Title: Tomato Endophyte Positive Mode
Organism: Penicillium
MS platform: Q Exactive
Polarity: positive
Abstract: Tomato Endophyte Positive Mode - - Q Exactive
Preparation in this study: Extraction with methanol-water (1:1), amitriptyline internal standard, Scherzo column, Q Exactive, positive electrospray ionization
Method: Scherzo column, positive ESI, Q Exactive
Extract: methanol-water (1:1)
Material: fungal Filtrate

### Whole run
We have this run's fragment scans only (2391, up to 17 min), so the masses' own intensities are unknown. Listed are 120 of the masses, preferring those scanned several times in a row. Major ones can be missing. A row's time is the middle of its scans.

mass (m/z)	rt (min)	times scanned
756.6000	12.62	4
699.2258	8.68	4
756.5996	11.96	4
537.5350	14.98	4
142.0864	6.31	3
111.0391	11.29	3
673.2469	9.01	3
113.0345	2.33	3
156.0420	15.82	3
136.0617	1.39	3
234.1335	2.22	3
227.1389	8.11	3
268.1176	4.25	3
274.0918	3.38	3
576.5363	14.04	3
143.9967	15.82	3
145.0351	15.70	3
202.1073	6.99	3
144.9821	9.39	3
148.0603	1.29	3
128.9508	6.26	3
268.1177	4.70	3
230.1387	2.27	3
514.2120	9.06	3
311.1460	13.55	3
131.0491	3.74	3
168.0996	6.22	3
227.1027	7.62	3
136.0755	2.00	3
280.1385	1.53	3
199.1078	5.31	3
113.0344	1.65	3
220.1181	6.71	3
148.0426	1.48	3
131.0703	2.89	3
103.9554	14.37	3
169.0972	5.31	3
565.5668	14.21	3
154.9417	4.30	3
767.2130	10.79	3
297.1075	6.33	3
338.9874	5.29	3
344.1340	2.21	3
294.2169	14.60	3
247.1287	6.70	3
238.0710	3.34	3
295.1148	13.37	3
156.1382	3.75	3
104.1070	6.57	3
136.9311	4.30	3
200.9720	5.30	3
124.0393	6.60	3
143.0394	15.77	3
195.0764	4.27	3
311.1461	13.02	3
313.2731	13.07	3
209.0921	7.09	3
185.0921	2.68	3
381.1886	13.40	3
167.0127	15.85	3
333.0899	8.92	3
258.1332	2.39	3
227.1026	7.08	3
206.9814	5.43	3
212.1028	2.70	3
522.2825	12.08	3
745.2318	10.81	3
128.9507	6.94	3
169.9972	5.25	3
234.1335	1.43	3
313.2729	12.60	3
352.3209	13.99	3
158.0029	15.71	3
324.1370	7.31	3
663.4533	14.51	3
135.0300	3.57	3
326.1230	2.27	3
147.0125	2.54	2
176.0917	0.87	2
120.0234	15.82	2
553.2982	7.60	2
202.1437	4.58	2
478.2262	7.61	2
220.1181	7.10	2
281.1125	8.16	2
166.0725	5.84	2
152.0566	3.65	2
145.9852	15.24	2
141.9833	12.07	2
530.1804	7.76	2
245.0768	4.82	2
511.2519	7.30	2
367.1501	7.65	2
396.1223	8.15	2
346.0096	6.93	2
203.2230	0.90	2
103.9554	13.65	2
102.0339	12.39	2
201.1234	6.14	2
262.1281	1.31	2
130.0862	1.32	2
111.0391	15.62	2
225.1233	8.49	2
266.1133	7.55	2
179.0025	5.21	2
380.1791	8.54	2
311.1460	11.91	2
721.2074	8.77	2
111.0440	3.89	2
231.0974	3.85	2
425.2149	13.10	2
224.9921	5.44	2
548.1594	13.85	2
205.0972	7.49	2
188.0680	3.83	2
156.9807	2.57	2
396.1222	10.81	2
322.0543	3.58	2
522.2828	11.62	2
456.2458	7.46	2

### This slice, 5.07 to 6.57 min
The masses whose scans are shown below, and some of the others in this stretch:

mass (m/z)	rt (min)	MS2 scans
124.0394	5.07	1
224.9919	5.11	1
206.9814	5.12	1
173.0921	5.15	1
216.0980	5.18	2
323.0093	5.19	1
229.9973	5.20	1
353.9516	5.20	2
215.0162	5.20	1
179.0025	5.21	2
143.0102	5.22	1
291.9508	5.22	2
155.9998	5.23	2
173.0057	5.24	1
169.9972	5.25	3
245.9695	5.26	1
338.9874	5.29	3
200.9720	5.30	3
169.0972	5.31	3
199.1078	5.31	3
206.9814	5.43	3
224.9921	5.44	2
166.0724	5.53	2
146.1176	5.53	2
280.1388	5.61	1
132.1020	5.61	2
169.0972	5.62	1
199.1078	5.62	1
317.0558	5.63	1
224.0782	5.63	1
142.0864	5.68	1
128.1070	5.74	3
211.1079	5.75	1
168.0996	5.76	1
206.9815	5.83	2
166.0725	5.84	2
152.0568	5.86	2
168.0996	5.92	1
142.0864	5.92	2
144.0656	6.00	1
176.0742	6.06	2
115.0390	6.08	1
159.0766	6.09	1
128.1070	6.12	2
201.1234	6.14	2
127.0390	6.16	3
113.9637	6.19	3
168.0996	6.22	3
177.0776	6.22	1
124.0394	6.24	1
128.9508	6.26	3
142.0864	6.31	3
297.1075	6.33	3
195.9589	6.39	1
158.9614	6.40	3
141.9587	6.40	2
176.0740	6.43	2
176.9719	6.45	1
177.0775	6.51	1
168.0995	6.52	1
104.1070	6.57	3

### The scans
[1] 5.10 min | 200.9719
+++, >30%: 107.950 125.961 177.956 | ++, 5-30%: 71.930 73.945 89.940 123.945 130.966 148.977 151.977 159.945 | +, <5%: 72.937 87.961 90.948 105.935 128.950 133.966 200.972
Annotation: Reads as inorganic or metal-containing ion. Estimated probability 0.80.

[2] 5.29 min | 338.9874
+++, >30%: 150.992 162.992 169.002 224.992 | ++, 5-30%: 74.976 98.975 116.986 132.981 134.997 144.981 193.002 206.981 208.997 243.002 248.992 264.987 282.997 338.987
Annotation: Reads as metal adduct ion. Estimated probability 0.92.

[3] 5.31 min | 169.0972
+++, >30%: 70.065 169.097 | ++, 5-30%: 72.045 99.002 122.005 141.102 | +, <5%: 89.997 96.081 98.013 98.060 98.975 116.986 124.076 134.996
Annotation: Likely formula C8H12N2O2 ([M+H]+, ion C8H13N2O2+). Estimated probability 0.96. Likely class: Carboxylic acids and derivatives.
Possible structures for C8H12N2O2 [M+H]+ (probability):
  0.49 Cyclo(-Ala-Pro), CC1N=C(O)C2CCCN2C1=O
  0.51 not listed
Assigned peaks:
  70.065 C4H8N+
  72.045 C3H6NO+
  98.060 C5H8NO+
  141.102 C7H13N2O+
  169.097 C8H13N2O2+ (precursor)

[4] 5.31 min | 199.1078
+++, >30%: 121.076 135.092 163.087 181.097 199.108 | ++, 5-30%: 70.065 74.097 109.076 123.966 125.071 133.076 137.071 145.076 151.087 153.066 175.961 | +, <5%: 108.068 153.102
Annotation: Likely formula C9H14N2O3 ([M+H]+, ion C9H15N2O3+). Estimated probability 0.98. Likely class: Diazines.
Possible structures for C9H14N2O3 [M+H]+ (probability):
  0.26 2-Methyl-3-(2',3',4'-trihydroxybutyl)pyrazine, Cc1nccnc1CC(O)C(O)CO
  0.22 4-(6-methylpyrazin-2-yl)butane-1,2,3-triol, Cc1cncc(CC(O)C(O)CO)n1
  0.52 not listed
Assigned peaks:
  70.065 C4H8N+
  74.097 C4H12N+
  109.076 C6H9N2+
  121.076 C7H9N2+
  125.071 C6H9N2O+
  133.076 C8H9N2+
  135.092 C8H11N2+
  137.071 C7H9N2O+
  145.076 C9H9N2+
  151.087 C8H11N2O+
  153.066 C7H9N2O2+
  163.087 C9H11N2O+
  181.097 C9H13N2O2+
  199.108 C9H15N2O3+ (precursor)

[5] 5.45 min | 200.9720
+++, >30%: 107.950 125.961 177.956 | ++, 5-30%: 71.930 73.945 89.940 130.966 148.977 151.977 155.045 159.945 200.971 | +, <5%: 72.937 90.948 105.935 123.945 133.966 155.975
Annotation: Reads as inorganic or metal-containing ion. Estimated probability 0.80.

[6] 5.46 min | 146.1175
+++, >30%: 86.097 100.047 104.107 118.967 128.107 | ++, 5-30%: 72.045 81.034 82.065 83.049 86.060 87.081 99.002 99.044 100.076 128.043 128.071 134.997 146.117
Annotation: Composition C7H16NO2+; not identified further. Estimated probability 1.00.
Assigned peaks:
  72.045 C3H6NO+
  82.065 C5H8N+
  83.049 C5H7O+
  86.060 C4H8NO+
  86.097 C5H12N+
  87.081 C5H11O+
  100.076 C5H10NO+
  104.107 C5H14NO+
  128.107 C7H14NO+
  146.117 C7H16NO2+ (precursor)

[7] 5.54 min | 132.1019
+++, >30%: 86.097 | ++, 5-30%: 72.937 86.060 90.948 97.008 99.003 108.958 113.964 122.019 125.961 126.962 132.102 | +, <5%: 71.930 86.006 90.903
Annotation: Tentatively Leucine, CC(C)CC(N)C(=O)O or a related isomer (C6H13NO2, [M+H]+). Estimated probability 0.66. Likely class: Carboxylic acids and derivatives.
Assigned peaks:
  86.060 C4H8NO+
  86.097 C5H12N+
  132.102 C6H14NO2+ (precursor)

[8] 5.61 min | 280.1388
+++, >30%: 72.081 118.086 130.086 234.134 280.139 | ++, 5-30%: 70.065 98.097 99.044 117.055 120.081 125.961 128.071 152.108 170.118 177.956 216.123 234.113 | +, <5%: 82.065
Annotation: Likely formula C11H21NO7 ([M+H]+, ion C11H22NO7+). Estimated probability 1.00. Likely class: Carboxylic acids and derivatives.
Assigned peaks:
  70.065 C4H8N+
  72.081 C4H10N+
  98.097 C6H12N+
  99.044 C5H7O2+
  117.055 C5H9O3+
  118.086 C5H12NO2+
  120.081 C8H10N+
  128.071 C6H10NO2+
  130.086 C6H12NO2+
  152.108 C9H14NO+
  170.118 C9H16NO2+
  216.123 C10H18NO4+
  234.134 C10H20NO5+
  280.139 C11H22NO7+ (precursor)

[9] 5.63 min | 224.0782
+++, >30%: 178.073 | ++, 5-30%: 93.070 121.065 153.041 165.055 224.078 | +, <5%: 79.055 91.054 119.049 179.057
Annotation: Likely formula C8H9N5O3 ([M+H]+, ion C8H10N5O3+). Estimated probability 0.99.
Possible structures for C8H9N5O3 [M+H]+ (probability):
  0.49 2-[(6-oxo-1,7-dihydropurin-2-yl)amino]propanoic acid, CC(Nc1nc2nc[nH]c2c(=O)[nH]1)C(=O)O
  0.08 N2-Carboxyethyl-guanine, O=C(O)CCNc1nc2nc[nH]c2c(=O)[nH]1
  0.43 not listed
Assigned peaks:
  153.041 C5H5N4O2+
  178.073 C7H8N5O+
  179.057 C7H7N4O2+
  224.078 C8H10N5O3+ (precursor)

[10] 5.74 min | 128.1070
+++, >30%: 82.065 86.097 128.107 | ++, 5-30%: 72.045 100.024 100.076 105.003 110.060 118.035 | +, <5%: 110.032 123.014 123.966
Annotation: Composition C7H14NO+; not identified further. Estimated probability 0.99.
Assigned peaks:
  72.045 C3H6NO+
  82.065 C5H8N+
  86.097 C5H12N+
  100.076 C5H10NO+
  128.107 C7H14NO+ (precursor)

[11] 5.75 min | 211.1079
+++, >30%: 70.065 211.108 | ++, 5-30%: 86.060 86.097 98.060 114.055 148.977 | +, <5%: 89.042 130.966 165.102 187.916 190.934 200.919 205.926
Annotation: Tentatively Cyclic-Pro-hyp, O=C1C2CC(O)CN2C(=O)C2CCCN12 or a related isomer (C10H14N2O3, [M+H]+). Estimated probability 0.52. Likely class: Carboxylic acids and derivatives.
Assigned peaks:
  70.065 C4H8N+
  86.060 C4H8NO+
  86.097 C5H12N+
  98.060 C5H8NO+
  114.055 C5H8NO2+
  165.102 C9H13N2O+
  211.108 C10H15N2O3+ (precursor)

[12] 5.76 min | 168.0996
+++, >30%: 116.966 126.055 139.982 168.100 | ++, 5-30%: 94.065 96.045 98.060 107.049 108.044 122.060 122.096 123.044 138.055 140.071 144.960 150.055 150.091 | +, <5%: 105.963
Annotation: Composition C7H15NNaO2+; not identified further. This ion alone may not settle the call. Some main peaks are unassigned, so the spectrum may be mixed.

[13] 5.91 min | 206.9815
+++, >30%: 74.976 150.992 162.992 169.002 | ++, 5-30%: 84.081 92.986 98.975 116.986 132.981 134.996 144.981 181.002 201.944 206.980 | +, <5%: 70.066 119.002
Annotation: Reads as calcium adduct ion (CaC4H7O7+). Estimated probability 0.95.

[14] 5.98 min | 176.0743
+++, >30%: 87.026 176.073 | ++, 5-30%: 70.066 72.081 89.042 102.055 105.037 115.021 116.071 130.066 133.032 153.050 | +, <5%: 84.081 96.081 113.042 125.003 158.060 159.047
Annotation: Tentatively 2,5,5-trimethylthiazolidine-4-carboxylic acid, CC1NC(C(=O)O)C(C)(C)S1 (C7H13NO2S, [M+H]+). Estimated probability 0.66. Likely class: Carboxylic acids and derivatives.
Possible structures for C7H13NO2S [M+H]+ (probability):
  0.66 2,5,5-trimethylthiazolidine-4-carboxylic acid, CC1NC(C(=O)O)C(C)(C)S1
  0.04 5,6-dimethylthiomorpholine-3-carboxylic acid, CC1NC(C(=O)O)CSC1C
  0.30 not listed
Assigned peaks:
  70.066 C4H8N+
  72.081 C4H10N+
  84.081 C5H10N+
  87.026 C4H7S+
  89.042 C4H9S+
  96.081 C6H10N+
  102.055 C4H8NO2+
  105.037 C4H9OS+
  113.042 C6H9S+
  115.021 C5H7OS+
  116.071 C5H10NO2+
  133.032 C5H9O2S+
  176.073 C7H14NO2S+ (precursor)

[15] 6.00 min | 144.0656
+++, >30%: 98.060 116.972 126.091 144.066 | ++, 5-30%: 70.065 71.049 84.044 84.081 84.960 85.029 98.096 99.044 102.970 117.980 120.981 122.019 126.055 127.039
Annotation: Composition C6H10NO3+; not identified further.

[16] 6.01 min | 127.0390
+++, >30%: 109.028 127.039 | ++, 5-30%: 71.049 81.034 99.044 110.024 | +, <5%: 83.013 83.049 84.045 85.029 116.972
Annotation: Composition C6H7O3+; not identified further. Estimated probability 1.00.
Assigned peaks:
  71.049 C4H7O+
  81.034 C5H5O+
  83.013 C4H3O2+
  83.049 C5H7O+
  85.029 C4H5O2+
  99.044 C5H7O2+
  109.028 C6H5O2+
  127.039 C6H7O3+ (precursor)

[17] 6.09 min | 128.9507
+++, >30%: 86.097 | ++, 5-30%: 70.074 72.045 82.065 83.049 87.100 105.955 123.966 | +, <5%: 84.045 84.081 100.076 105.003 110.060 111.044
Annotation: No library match. No confident formula.

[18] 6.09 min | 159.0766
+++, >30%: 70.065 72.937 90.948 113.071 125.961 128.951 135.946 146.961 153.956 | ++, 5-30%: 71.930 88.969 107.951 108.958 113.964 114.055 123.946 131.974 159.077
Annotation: Reads as inorganic or metal-containing ion. Estimated probability 0.80.

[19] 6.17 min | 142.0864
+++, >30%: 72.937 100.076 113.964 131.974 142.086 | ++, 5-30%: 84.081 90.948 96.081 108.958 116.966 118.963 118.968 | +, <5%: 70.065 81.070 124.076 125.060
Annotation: Composition C7H12NO2+; not identified further.

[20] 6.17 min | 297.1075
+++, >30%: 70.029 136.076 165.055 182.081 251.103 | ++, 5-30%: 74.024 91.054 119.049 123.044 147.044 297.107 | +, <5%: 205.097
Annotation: Tentatively NC(CC(=O)NC(Cc1ccc(O)cc1)C(=O)O)C(=O)O (C13H16N2O6, [M+H]+). Estimated probability 0.61.
Possible structures for C13H16N2O6 [M+H]+ (probability):
  0.61 NC(CC(=O)NC(Cc1ccc(O)cc1)C(=O)O)C(=O)O
  0.09 Aspartyltyrosine, NC(CC(=O)O)C(=O)NC(Cc1ccc(O)cc1)C(=O)O
  0.30 not listed
Assigned peaks:
  70.029 C3H4NO+
  74.024 C2H4NO2+
  91.054 C7H7+
  119.049 C8H7O+
  123.044 C7H7O2+
  136.076 C8H10NO+
  147.044 C9H7O2+
  165.055 C9H9O3+
  182.081 C9H12NO3+
  205.097 C11H13N2O2+
  251.103 C12H15N2O4+
  297.107 C13H17N2O6+ (precursor)

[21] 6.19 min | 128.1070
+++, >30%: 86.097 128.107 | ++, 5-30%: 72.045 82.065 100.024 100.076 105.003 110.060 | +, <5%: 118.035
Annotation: Composition C7H14NO+; not identified further. Possibly formed in the source. Estimated probability 0.99.
Assigned peaks:
  72.045 C3H6NO+
  82.065 C5H8N+
  86.097 C5H12N+
  100.076 C5H10NO+
  128.107 C7H14NO+ (precursor)

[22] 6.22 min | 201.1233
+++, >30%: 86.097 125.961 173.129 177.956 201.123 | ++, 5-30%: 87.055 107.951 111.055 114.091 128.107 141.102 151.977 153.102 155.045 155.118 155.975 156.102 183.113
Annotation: Likely formula C9H16N2O3 ([M+H]+, ion C9H17N2O3+). Estimated probability 0.70.
Possible structures (probability):
  0.41 CC(C)CC1N=C(O)C(CO)N=C1O as [M+H]+
  0.08 Serylleucine, CC(C)CC(NC(=O)C(N)CO)C(=O)O as [M+H-H2O]+
  0.03 Cyclo-(Ile-Ser), CCC(C)C1NC(=O)C(CO)NC1=O as [M+H]+
  0.48 not listed
Assigned peaks:
  86.097 C5H12N+
  87.055 C3H7N2O+
  111.055 C5H7N2O+
  114.091 C6H12NO+
  128.107 C7H14NO+
  141.102 C7H13N2O+
  153.102 C8H13N2O+
  155.118 C8H15N2O+
  156.102 C8H14NO2+
  173.129 C8H17N2O2+
  183.113 C9H15N2O2+
  201.123 C9H17N2O3+ (precursor)

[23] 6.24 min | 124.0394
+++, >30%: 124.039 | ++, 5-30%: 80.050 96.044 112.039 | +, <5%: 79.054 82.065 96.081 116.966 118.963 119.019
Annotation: Likely formula C6H5NO2 ([M+H]+, ion C6H6NO2+). Estimated probability 0.77.
Assigned peaks:
  80.050 C5H6N+
  96.044 C5H6NO+
  124.039 C6H6NO2+ (precursor)

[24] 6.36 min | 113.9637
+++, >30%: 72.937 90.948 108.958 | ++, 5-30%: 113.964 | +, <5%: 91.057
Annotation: Reads as iron adduct ion (FeC2H4NO+). Estimated probability 0.97.

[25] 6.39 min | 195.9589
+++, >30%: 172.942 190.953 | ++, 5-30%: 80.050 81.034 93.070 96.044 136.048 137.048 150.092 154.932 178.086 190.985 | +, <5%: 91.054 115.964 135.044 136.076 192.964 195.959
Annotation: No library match. No confident formula.

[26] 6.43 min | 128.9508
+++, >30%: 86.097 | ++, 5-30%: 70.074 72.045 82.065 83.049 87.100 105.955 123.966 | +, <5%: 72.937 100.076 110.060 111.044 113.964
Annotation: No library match. No confident formula.

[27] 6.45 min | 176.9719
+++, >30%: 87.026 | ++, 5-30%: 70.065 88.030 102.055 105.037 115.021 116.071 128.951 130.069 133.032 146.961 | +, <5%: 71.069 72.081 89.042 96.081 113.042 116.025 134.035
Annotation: Reads as iron adduct ion (FeC4H6N2ONa+). This scan alone may not settle the call. Estimated probability 0.91.

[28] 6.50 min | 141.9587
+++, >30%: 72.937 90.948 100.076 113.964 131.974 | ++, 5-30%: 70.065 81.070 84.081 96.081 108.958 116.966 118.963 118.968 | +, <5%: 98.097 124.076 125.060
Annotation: Reads as inorganic or metal-containing ion. Estimated probability 0.80.

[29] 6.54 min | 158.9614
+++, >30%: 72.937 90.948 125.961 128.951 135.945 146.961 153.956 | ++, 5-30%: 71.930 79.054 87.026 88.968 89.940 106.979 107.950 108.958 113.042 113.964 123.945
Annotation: Reads as salt cluster ion. Estimated probability 0.80.

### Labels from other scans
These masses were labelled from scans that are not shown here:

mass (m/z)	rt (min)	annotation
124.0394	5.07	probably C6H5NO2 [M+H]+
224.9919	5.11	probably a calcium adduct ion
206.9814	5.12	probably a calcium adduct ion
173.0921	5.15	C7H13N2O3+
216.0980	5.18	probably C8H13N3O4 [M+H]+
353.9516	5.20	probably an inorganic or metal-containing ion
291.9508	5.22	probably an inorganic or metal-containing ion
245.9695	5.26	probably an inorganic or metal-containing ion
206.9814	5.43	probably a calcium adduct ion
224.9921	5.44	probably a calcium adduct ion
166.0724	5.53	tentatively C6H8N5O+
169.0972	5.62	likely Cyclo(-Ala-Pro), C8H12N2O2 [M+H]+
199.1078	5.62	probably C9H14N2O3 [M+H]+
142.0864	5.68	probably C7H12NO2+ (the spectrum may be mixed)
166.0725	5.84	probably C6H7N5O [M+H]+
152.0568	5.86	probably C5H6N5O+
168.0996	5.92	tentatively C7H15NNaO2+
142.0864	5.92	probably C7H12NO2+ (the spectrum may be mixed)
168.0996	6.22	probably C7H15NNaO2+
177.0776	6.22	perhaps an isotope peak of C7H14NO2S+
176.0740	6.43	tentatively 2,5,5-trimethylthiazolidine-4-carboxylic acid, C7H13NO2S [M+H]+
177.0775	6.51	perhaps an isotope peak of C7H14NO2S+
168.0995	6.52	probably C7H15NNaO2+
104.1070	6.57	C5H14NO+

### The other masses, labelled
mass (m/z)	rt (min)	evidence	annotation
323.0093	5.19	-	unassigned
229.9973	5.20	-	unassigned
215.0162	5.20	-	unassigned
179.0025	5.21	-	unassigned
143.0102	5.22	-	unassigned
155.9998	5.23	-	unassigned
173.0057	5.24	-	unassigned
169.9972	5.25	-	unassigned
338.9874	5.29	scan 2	probably a metal adduct ion
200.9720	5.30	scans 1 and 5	probably an inorganic or metal-containing ion
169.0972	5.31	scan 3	probably C8H12N2O2 [M+H]+
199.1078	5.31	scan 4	probably C9H14N2O3 [M+H]+
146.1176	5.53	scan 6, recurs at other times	C7H16NO2+ (perhaps background, or a peak's tail)
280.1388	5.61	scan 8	probably C11H21NO7 [M+H]+
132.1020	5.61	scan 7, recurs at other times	tentatively Leucine or an isomer, C6H13NO2 [M+H]+ (perhaps background, or a peak's tail)
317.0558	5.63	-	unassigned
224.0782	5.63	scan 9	probably C8H9N5O3 [M+H]+
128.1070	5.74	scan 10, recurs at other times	C7H14NO+ (perhaps background, or a peak's tail)
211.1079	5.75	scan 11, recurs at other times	tentatively Cyclic-Pro-hyp or an isomer, C10H14N2O3 [M+H]+ (perhaps background, or a peak's tail)
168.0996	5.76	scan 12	probably C7H15NNaO2+ (the spectrum may be mixed)
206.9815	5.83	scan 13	probably a calcium adduct ion
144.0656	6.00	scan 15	probably C6H10NO3+
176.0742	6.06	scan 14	tentatively 2,5,5-trimethylthiazolidine-4-carboxylic acid, C7H13NO2S [M+H]+
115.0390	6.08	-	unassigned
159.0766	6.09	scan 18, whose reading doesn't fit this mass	unassigned
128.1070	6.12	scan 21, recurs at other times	C7H14NO+ (perhaps background, or a peak's tail)
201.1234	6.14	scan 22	probably C9H16N2O3 [M+H]+
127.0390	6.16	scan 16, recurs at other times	C6H7O3+ (perhaps background, or a peak's tail)
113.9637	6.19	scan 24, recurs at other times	probably an iron adduct ion (perhaps background, or a peak's tail)
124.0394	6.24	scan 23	probably C6H5NO2 [M+H]+
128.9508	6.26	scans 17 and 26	unassigned
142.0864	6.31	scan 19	probably C7H12NO2+
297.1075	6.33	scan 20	tentatively NC(CC(=O)NC(Cc1ccc(O)cc1)C(=O)O)C(=O)O, C13H16N2O6 [M+H]+
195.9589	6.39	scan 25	unassigned
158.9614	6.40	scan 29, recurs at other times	probably a salt cluster ion (perhaps background, or a peak's tail)
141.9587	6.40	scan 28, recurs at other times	probably an inorganic or metal-containing ion (perhaps background, or a peak's tail)
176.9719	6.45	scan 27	probably an iron adduct ion